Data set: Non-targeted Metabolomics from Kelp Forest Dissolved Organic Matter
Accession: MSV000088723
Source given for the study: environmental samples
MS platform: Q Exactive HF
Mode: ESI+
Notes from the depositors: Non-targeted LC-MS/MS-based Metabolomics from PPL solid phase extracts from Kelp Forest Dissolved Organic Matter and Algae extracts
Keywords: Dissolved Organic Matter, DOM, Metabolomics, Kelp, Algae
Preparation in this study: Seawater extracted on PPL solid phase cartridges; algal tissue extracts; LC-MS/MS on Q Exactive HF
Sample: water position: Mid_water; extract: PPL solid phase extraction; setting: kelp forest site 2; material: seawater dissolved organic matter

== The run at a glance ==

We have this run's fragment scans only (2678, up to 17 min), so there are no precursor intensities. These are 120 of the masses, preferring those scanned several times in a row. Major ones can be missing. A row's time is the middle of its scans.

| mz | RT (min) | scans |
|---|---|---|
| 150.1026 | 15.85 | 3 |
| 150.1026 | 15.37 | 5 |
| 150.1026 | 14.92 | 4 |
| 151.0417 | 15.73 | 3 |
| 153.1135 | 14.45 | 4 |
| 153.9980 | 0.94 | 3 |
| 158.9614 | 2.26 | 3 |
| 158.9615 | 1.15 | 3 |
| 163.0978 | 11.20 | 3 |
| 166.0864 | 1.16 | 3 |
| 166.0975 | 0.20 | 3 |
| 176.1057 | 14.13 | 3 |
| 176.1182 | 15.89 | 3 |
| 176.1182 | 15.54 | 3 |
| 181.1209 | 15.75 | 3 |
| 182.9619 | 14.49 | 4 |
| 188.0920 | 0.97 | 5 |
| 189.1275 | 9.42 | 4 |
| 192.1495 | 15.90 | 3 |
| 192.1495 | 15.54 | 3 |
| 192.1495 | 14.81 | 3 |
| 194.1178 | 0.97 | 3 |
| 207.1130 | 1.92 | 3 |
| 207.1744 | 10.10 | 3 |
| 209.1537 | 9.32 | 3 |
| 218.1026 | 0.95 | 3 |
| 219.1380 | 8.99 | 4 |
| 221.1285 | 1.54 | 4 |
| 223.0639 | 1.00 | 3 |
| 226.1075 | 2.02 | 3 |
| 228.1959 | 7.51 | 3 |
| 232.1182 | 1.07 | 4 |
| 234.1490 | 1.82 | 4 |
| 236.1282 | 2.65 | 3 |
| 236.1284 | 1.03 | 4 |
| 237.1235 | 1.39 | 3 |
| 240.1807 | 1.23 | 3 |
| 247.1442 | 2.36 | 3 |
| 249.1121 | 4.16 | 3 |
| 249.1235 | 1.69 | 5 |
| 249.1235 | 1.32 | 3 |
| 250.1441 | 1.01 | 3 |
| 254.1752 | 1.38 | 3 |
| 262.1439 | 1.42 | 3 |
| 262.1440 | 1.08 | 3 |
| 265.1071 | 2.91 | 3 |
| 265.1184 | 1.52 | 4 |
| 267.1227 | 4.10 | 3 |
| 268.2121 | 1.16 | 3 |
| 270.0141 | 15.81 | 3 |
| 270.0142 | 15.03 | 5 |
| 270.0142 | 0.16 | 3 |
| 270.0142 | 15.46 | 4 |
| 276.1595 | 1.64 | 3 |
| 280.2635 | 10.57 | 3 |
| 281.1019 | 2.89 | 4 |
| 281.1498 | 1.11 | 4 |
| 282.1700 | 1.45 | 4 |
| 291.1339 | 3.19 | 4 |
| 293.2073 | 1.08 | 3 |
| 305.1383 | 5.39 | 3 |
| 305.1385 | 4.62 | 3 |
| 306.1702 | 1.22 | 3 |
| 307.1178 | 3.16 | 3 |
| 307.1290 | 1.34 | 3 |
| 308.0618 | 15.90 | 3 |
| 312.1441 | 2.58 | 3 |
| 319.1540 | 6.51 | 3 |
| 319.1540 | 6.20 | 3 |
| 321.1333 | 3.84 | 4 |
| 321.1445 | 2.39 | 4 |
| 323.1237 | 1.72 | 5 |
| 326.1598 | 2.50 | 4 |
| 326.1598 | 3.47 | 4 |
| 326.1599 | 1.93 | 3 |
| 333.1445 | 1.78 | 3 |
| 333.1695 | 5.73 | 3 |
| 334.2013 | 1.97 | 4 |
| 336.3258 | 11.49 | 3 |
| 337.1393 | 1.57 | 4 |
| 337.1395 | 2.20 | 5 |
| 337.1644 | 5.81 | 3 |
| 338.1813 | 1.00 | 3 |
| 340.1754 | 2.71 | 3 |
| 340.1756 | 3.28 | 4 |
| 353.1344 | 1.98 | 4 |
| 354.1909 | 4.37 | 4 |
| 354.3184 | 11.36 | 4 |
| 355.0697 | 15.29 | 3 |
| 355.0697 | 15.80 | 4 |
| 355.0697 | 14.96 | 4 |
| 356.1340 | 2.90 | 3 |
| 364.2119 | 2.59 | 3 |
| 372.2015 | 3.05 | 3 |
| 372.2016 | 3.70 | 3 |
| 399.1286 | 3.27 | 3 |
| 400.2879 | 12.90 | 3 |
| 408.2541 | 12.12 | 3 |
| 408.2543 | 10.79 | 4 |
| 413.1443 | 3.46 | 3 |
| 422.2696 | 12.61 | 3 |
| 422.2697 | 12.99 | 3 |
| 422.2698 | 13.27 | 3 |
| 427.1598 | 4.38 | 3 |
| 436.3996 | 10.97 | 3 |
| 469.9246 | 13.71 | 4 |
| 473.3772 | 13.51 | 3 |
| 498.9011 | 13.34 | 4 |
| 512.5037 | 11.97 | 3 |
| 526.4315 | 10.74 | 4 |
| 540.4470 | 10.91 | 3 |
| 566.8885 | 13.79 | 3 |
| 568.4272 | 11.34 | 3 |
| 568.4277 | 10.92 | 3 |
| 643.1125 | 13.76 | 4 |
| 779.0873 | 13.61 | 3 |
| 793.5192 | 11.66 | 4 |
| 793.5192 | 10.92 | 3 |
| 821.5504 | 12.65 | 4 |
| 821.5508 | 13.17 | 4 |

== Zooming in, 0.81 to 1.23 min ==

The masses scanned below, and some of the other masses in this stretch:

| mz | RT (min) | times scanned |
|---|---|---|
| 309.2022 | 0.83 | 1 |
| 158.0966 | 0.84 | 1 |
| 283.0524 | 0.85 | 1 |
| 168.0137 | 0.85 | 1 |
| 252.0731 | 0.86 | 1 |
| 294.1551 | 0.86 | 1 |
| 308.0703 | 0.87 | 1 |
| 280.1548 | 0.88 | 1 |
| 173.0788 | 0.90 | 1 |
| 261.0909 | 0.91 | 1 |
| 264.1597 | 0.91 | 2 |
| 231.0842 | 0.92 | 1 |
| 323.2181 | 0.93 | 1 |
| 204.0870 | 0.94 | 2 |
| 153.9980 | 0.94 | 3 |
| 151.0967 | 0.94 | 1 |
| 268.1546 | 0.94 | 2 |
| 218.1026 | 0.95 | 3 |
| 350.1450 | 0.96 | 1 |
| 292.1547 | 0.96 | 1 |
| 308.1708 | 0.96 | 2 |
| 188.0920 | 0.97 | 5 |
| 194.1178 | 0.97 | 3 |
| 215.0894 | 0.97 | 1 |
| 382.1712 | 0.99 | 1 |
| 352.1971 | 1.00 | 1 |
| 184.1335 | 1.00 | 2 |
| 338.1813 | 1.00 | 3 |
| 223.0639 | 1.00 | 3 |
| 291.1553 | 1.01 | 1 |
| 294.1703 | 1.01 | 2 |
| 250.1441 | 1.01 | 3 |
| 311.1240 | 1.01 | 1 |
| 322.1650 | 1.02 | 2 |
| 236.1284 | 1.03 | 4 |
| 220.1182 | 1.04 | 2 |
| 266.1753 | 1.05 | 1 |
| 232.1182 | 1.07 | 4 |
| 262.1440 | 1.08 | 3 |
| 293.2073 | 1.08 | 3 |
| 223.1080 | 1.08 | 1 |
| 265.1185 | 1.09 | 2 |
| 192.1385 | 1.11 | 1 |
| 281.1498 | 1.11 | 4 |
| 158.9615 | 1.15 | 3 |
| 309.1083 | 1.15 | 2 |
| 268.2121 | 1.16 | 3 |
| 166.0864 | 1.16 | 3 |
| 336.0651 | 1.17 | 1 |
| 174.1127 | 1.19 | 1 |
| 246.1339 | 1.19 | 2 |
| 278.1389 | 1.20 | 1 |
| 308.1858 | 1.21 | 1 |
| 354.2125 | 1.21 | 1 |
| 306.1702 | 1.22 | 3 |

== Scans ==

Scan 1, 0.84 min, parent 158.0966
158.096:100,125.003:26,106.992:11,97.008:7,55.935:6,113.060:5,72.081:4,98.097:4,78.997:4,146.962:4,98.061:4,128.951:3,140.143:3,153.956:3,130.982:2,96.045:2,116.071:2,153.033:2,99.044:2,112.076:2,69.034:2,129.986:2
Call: No annotation.

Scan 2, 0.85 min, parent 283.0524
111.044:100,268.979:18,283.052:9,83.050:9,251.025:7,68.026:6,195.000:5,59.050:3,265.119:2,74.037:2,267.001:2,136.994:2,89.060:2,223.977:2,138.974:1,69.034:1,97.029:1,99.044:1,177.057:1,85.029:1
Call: Ranked ion formulas (unconfirmed): C17H12ClO2+, score 0.15. Small ions: 83.050 C5H7O+.

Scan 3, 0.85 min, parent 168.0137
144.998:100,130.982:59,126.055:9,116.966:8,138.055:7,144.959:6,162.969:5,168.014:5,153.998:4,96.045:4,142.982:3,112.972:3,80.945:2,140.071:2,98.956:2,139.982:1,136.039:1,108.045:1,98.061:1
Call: Reads as inorganic or metal-containing ion. A better scan would help confirm this.

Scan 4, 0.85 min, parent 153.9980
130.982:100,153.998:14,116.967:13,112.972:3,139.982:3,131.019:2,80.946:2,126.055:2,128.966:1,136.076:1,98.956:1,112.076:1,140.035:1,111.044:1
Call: Reads as inorganic or metal-containing ion.

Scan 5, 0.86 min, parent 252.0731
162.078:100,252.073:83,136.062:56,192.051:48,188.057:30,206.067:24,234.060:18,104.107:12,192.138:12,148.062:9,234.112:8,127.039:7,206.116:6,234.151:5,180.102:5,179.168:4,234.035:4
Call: [M+H]+ of C9H9N5O4; best candidate, uncertain: 2-(9H-purin-6-ylamino)butanedioic acid, O=C(O)CC(Nc1ncnc2[nH]cnc12)C(=O)O. Class: Carboxylic acids and derivatives.
Structure candidates for C9H9N5O4 [M+H]+, most likely first:
2-(9H-purin-6-ylamino)butanedioic acid, O=C(O)CC(Nc1ncnc2[nH]cnc12)C(=O)O (0.69)
something else (0.31)
Peaks:
252.073 C9H10N5O4+ (precursor)
192.051 C7H6N5O2+
188.057 C8H6N5O+
162.078 C7H8N5+
136.062 C5H6N5+
127.039 C6H7O3+

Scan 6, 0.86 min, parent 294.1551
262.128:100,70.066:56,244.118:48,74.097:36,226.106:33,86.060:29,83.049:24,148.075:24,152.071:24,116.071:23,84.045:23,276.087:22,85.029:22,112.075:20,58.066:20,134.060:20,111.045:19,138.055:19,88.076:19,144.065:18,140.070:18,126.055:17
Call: Likely formula C12H23NO7 ([M+H]+, ion C12H24NO7+).
Structure candidates for C12H23NO7 [M+H]+, most likely first:
COC1OC(C)C(NC(=O)C(O)CCO)C(O)C1OC (0.42)
COC1OC(CO)C(O)C(O)C1CC1NCC(O)C1O (0.07)
COC1OC(CO)C(O)C(C(O)C2CC(O)CN2)C1O (0.05)
COC1(C)CC(O)C(NC(C)=O)C(C(O)C(O)CO)O1 (0.05)
COC1OC(C)C(NC(=O)CC(O)CO)C(O)C1OC (0.04)
something else (0.37)
Peaks:
244.118 C11H18NO5+
152.071 C8H10NO2+
148.075 C9H10NO+
144.065 C6H10NO3+
140.070 C7H10NO2+
138.055 C7H8NO2+
134.060 C8H8NO+
126.055 C6H8NO2+
116.071 C5H10NO2+
112.075 C6H10NO+
111.045 C6H7O2+
88.076 C4H10NO+
86.060 C4H8NO+
85.029 C4H5O2+
84.045 C4H6NO+
83.049 C5H7O+
74.097 C4H12N+
70.066 C4H8N+
58.066 C3H8N+

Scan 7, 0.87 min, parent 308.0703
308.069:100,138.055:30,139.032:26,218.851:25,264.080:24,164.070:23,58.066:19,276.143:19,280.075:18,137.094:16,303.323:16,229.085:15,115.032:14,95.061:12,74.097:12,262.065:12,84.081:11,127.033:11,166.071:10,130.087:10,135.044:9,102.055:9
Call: Likely formula C13H13N3O4S ([M+H]+, ion C13H14N3O4S+). A better scan would help confirm this.
Peaks:
308.069 C13H14N3O4S+ (precursor)
264.080 C12H14N3O2S+
262.065 C12H12N3O2S+
229.085 C12H11N3O2+•
139.032 C6H7N2S+
138.055 C7H8NO2+
137.094 C7H11N3+•
135.044 C8H7O2+
127.033 C5H7N2S+
115.032 C4H7N2S+
102.055 C4H8NO2+
95.061 C5H7N2+
84.081 C5H10N+
58.066 C3H8N+

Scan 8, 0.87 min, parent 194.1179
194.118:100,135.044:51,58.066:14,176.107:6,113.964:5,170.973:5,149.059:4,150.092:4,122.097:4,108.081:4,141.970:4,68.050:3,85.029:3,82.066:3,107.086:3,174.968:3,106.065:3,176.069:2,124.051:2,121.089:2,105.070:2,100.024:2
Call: Tentative composition C11H16NO2+.
Peaks:
194.118 C11H16NO2+ (precursor)
176.107 C11H14NO+
150.092 C9H12NO+
149.059 C9H9O2+
135.044 C8H7O2+
122.097 C8H12N+
108.081 C7H10N+
107.086 C8H11+
106.065 C7H8N+
105.070 C8H9+
85.029 C4H5O2+
82.066 C5H8N+
68.050 C4H6N+
58.066 C3H8N+

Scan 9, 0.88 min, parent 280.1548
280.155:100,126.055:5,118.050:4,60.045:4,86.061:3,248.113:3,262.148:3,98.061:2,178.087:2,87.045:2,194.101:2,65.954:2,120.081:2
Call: Composition C15H22NO4+; not identified further. A better scan would help confirm this.
Peaks:
280.155 C15H22NO4+ (precursor)
178.087 C10H12NO2+
126.055 C6H8NO2+
120.081 C8H10N+
118.050 C4H8NO3+
98.061 C5H8NO+
87.045 C4H7O2+
86.061 C4H8NO+
60.045 C2H6NO+

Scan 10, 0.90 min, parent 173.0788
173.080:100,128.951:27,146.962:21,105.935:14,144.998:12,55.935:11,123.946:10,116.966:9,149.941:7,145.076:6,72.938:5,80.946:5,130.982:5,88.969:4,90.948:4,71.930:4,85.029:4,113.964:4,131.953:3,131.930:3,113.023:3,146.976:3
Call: Tentative composition C6H14NaO4+. This spectrum alone may not be enough to confirm it.

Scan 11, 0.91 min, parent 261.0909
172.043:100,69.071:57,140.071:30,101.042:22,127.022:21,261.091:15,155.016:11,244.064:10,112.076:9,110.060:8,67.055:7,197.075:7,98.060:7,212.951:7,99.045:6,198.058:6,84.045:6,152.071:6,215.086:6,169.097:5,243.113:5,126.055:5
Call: Tentative composition C10H17N2O4S+.
Peaks:
261.091 C10H17N2O4S+ (precursor)
244.064 C10H14NO4S+
215.086 C9H15N2O2S+
198.058 C9H12NO2S+
197.075 C9H13N2OS+
172.043 C7H10NO2S+
169.097 C8H13N2O2+
155.016 C7H7O2S+
152.071 C8H10NO2+
140.071 C7H10NO2+
127.022 C6H7OS+
126.055 C6H8NO2+
112.076 C6H10NO+
110.060 C6H8NO+
101.042 C5H9S+
99.045 C5H7O2+
98.060 C5H8NO+
84.045 C4H6NO+
69.071 C5H9+
67.055 C5H7+

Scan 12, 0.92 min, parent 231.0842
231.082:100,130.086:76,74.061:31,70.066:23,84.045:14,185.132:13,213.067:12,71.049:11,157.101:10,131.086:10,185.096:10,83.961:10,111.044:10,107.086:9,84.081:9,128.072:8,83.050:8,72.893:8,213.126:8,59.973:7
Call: Small ions: 131.086 C10H11+, 107.086 C8H11+, 84.081 C5H10N+, 84.045 C4H6NO+, 74.061 C3H8NO+, 71.049 C4H7O+, 70.066 C4H8N+. Possible markers: 84.045 (glutamate or glutamine fragment), 70.066 (proline immonium).

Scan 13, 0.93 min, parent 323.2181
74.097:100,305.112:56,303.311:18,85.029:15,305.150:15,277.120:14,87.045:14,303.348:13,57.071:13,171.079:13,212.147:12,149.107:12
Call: Small ions: 87.045 C4H7O2+, 85.029 C4H5O2+, 74.097 C4H12N+.

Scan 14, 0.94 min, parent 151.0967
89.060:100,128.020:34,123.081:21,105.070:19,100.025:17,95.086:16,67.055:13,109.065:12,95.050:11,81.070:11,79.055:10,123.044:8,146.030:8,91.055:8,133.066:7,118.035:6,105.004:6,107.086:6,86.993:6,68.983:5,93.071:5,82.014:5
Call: Likely Triethylene glycol, OCCOCCOCCO (C6H14O4, [M+H]+).

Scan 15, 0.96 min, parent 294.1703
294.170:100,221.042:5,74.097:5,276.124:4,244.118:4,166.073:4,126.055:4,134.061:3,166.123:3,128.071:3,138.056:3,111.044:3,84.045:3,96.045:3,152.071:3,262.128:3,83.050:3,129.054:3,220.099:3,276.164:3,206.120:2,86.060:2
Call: Tentative composition C16H24NO4+. A better scan would help confirm this.
Peaks:
294.170 C16H24NO4+ (precursor)
166.123 C10H16NO+
152.071 C8H10NO2+
138.056 C7H8NO2+
134.061 C8H8NO+
129.054 C6H9O3+
128.071 C6H10NO2+
126.055 C6H8NO2+
111.044 C6H7O2+
96.045 C5H6NO+
86.060 C4H8NO+
84.045 C4H6NO+
83.050 C5H7O+
74.097 C4H12N+

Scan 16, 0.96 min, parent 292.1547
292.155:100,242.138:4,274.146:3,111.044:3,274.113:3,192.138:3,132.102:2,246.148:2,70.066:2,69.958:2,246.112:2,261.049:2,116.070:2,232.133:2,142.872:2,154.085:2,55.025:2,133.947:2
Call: Tentative composition C16H22NO4+.

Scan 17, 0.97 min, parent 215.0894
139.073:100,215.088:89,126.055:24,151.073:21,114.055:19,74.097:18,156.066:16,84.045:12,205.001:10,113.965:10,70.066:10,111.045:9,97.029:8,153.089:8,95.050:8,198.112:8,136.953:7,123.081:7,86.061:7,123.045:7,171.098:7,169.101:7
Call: Neutral losses: CH2O2 + H2O to 151.073. Small ions: 156.066 C7H10NO3+, 86.061 C4H8NO+.

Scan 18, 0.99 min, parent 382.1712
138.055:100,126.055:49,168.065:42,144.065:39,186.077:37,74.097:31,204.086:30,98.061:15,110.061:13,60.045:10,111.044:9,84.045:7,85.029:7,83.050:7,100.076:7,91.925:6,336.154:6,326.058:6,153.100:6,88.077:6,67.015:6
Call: Likely formula C15H27NO10 ([M+H]+, ion C15H28NO10+). Class: Organooxygen compounds.
Peaks:
186.077 C8H12NO4+
168.065 C8H10NO3+
144.065 C6H10NO3+
138.055 C7H8NO2+
126.055 C6H8NO2+
111.044 C6H7O2+
110.061 C6H8NO+
100.076 C5H10NO+
98.061 C5H8NO+
88.077 C4H10NO+
85.029 C4H5O2+
84.045 C4H6NO+
83.050 C5H7O+
74.097 C4H12N+
60.045 C2H6NO+

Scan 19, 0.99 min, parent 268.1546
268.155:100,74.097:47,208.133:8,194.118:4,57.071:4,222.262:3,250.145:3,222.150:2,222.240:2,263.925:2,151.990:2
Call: Composition C14H22NO4+; not identified further.
Peaks:
268.155 C14H22NO4+ (precursor)
250.145 C14H20NO3+
222.150 C13H20NO2+
208.133 C12H18NO2+
194.118 C11H16NO2+
74.097 C4H12N+
57.071 C4H9+

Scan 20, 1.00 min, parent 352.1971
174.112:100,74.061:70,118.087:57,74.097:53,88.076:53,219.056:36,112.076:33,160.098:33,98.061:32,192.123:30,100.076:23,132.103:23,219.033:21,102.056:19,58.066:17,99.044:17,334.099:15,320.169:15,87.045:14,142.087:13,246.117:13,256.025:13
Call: Likely formula C15H29NO8 ([M+H]+, ion C15H30NO8+). Class: Organooxygen compounds. A better scan would help confirm this.
Peaks:
192.123 C8H18NO4+
174.112 C8H16NO3+
160.098 C7H14NO3+
142.087 C7H12NO2+
132.103 C6H14NO2+
118.087 C5H12NO2+
112.076 C6H10NO+
102.056 C4H8NO2+
100.076 C5H10NO+
99.044 C5H7O2+
98.061 C5H8NO+
88.076 C4H10NO+
87.045 C4H7O2+
74.097 C4H12N+
74.061 C3H8NO+
58.066 C3H8N+

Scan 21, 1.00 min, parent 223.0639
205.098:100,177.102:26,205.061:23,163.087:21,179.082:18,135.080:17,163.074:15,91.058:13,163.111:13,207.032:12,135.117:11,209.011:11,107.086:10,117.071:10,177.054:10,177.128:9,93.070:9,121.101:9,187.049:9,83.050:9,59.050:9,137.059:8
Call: Small ions: 107.086 C8H11+, 93.070 C7H9+, 83.050 C5H7O+.

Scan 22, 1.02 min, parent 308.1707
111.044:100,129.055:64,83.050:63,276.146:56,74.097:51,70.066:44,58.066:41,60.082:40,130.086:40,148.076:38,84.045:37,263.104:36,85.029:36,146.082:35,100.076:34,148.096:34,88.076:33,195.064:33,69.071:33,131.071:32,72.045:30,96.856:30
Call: Tentative composition C13H26NO7+. A better scan would help confirm this.
Peaks:
148.096 C6H14NO3+
148.076 C9H10NO+
146.082 C6H12NO3+
131.071 C6H11O3+
130.086 C6H12NO2+
129.055 C6H9O3+
111.044 C6H7O2+
100.076 C5H10NO+
88.076 C4H10NO+
85.029 C4H5O2+
84.045 C4H6NO+
83.050 C5H7O+
74.097 C4H12N+
72.045 C3H6NO+
70.066 C4H8N+
69.071 C5H9+
60.082 C3H10N+
58.066 C3H8N+

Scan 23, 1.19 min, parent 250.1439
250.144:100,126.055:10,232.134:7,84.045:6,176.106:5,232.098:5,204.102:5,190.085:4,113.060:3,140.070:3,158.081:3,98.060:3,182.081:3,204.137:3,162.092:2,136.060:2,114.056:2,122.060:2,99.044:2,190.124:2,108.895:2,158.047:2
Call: Composition C14H20NO3+; not identified further.
Peaks:
250.144 C14H20NO3+ (precursor)
232.134 C14H18NO2+
204.102 C12H14NO2+
190.124 C12H16NO+
182.081 C9H12NO3+
162.092 C10H12NO+
158.081 C7H12NO3+
140.070 C7H10NO2+
126.055 C6H8NO2+
122.060 C7H8NO+
114.056 C5H8NO2+
113.060 C6H9O2+
99.044 C5H7O2+
98.060 C5H8NO+
84.045 C4H6NO+

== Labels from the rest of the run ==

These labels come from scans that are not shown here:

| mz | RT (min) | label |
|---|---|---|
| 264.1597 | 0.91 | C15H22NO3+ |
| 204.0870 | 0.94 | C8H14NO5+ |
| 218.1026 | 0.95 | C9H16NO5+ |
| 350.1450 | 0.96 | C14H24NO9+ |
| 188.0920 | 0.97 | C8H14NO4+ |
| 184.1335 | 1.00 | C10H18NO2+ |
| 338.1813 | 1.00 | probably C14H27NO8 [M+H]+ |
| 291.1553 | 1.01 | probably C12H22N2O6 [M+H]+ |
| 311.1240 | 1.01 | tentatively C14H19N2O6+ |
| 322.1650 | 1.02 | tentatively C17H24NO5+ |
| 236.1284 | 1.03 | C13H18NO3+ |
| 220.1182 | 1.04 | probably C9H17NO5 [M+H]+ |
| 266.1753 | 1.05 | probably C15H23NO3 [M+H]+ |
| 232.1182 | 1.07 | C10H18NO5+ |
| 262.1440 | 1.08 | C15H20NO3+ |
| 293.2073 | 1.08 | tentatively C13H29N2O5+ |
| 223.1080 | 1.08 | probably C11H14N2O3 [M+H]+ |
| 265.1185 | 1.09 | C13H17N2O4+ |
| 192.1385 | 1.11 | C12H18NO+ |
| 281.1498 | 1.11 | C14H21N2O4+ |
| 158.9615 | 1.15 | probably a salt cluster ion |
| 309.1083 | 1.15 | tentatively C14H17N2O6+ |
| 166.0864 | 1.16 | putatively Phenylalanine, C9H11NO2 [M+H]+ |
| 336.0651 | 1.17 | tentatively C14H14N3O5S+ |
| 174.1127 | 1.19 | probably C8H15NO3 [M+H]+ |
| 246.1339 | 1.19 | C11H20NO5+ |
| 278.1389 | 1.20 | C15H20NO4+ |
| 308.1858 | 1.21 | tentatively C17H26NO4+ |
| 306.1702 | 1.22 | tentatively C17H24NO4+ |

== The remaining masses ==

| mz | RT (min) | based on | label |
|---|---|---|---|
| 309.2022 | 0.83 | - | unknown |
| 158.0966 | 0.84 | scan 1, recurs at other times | unknown (perhaps background, or a peak's tail) |
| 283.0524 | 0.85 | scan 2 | unknown |
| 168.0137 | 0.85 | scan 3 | probably an inorganic or metal-containing ion |
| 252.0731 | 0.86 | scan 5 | tentatively 2-(9H-purin-6-ylamino)butanedioic acid, C9H9N5O4 [M+H]+ |
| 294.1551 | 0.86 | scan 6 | probably C12H23NO7 [M+H]+ |
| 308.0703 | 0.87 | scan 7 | probably C13H13N3O4S [M+H]+ |
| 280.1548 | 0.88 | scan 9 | probably C15H22NO4+ |
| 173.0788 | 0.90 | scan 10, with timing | probably [M+Na]+ of the molecule that gives 151.0967 (likely Triethylene glycol), usually a lab contaminant |
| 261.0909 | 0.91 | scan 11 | tentatively C10H17N2O4S+ |
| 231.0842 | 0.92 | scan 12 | unknown |
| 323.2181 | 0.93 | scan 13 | unknown |
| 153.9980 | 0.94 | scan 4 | probably an inorganic or metal-containing ion |
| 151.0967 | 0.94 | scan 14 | likely Triethylene glycol, C6H14O4 [M+H]+, usually a lab contaminant |
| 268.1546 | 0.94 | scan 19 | C14H22NO4+ |
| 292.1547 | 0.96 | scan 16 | tentatively C16H22NO4+ |
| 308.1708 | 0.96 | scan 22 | tentatively C13H26NO7+ |
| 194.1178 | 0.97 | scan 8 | tentatively C11H16NO2+ |
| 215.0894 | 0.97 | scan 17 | unknown |
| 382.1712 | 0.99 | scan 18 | probably C15H27NO10 [M+H]+ |
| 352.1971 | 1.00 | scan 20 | probably C15H29NO8 [M+H]+ |
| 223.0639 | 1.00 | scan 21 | unknown |
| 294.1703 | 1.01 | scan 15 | tentatively C16H24NO4+ |
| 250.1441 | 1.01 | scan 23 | C14H20NO3+ |
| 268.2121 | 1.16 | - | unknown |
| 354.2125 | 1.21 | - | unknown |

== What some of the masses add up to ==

- At 0.94 min, 2 masses probably come from one molecule, likely Triethylene glycol (C6H14O4), usually a lab contaminant: 151.0967 [M+H]+ and 173.0788 [M+Na]+.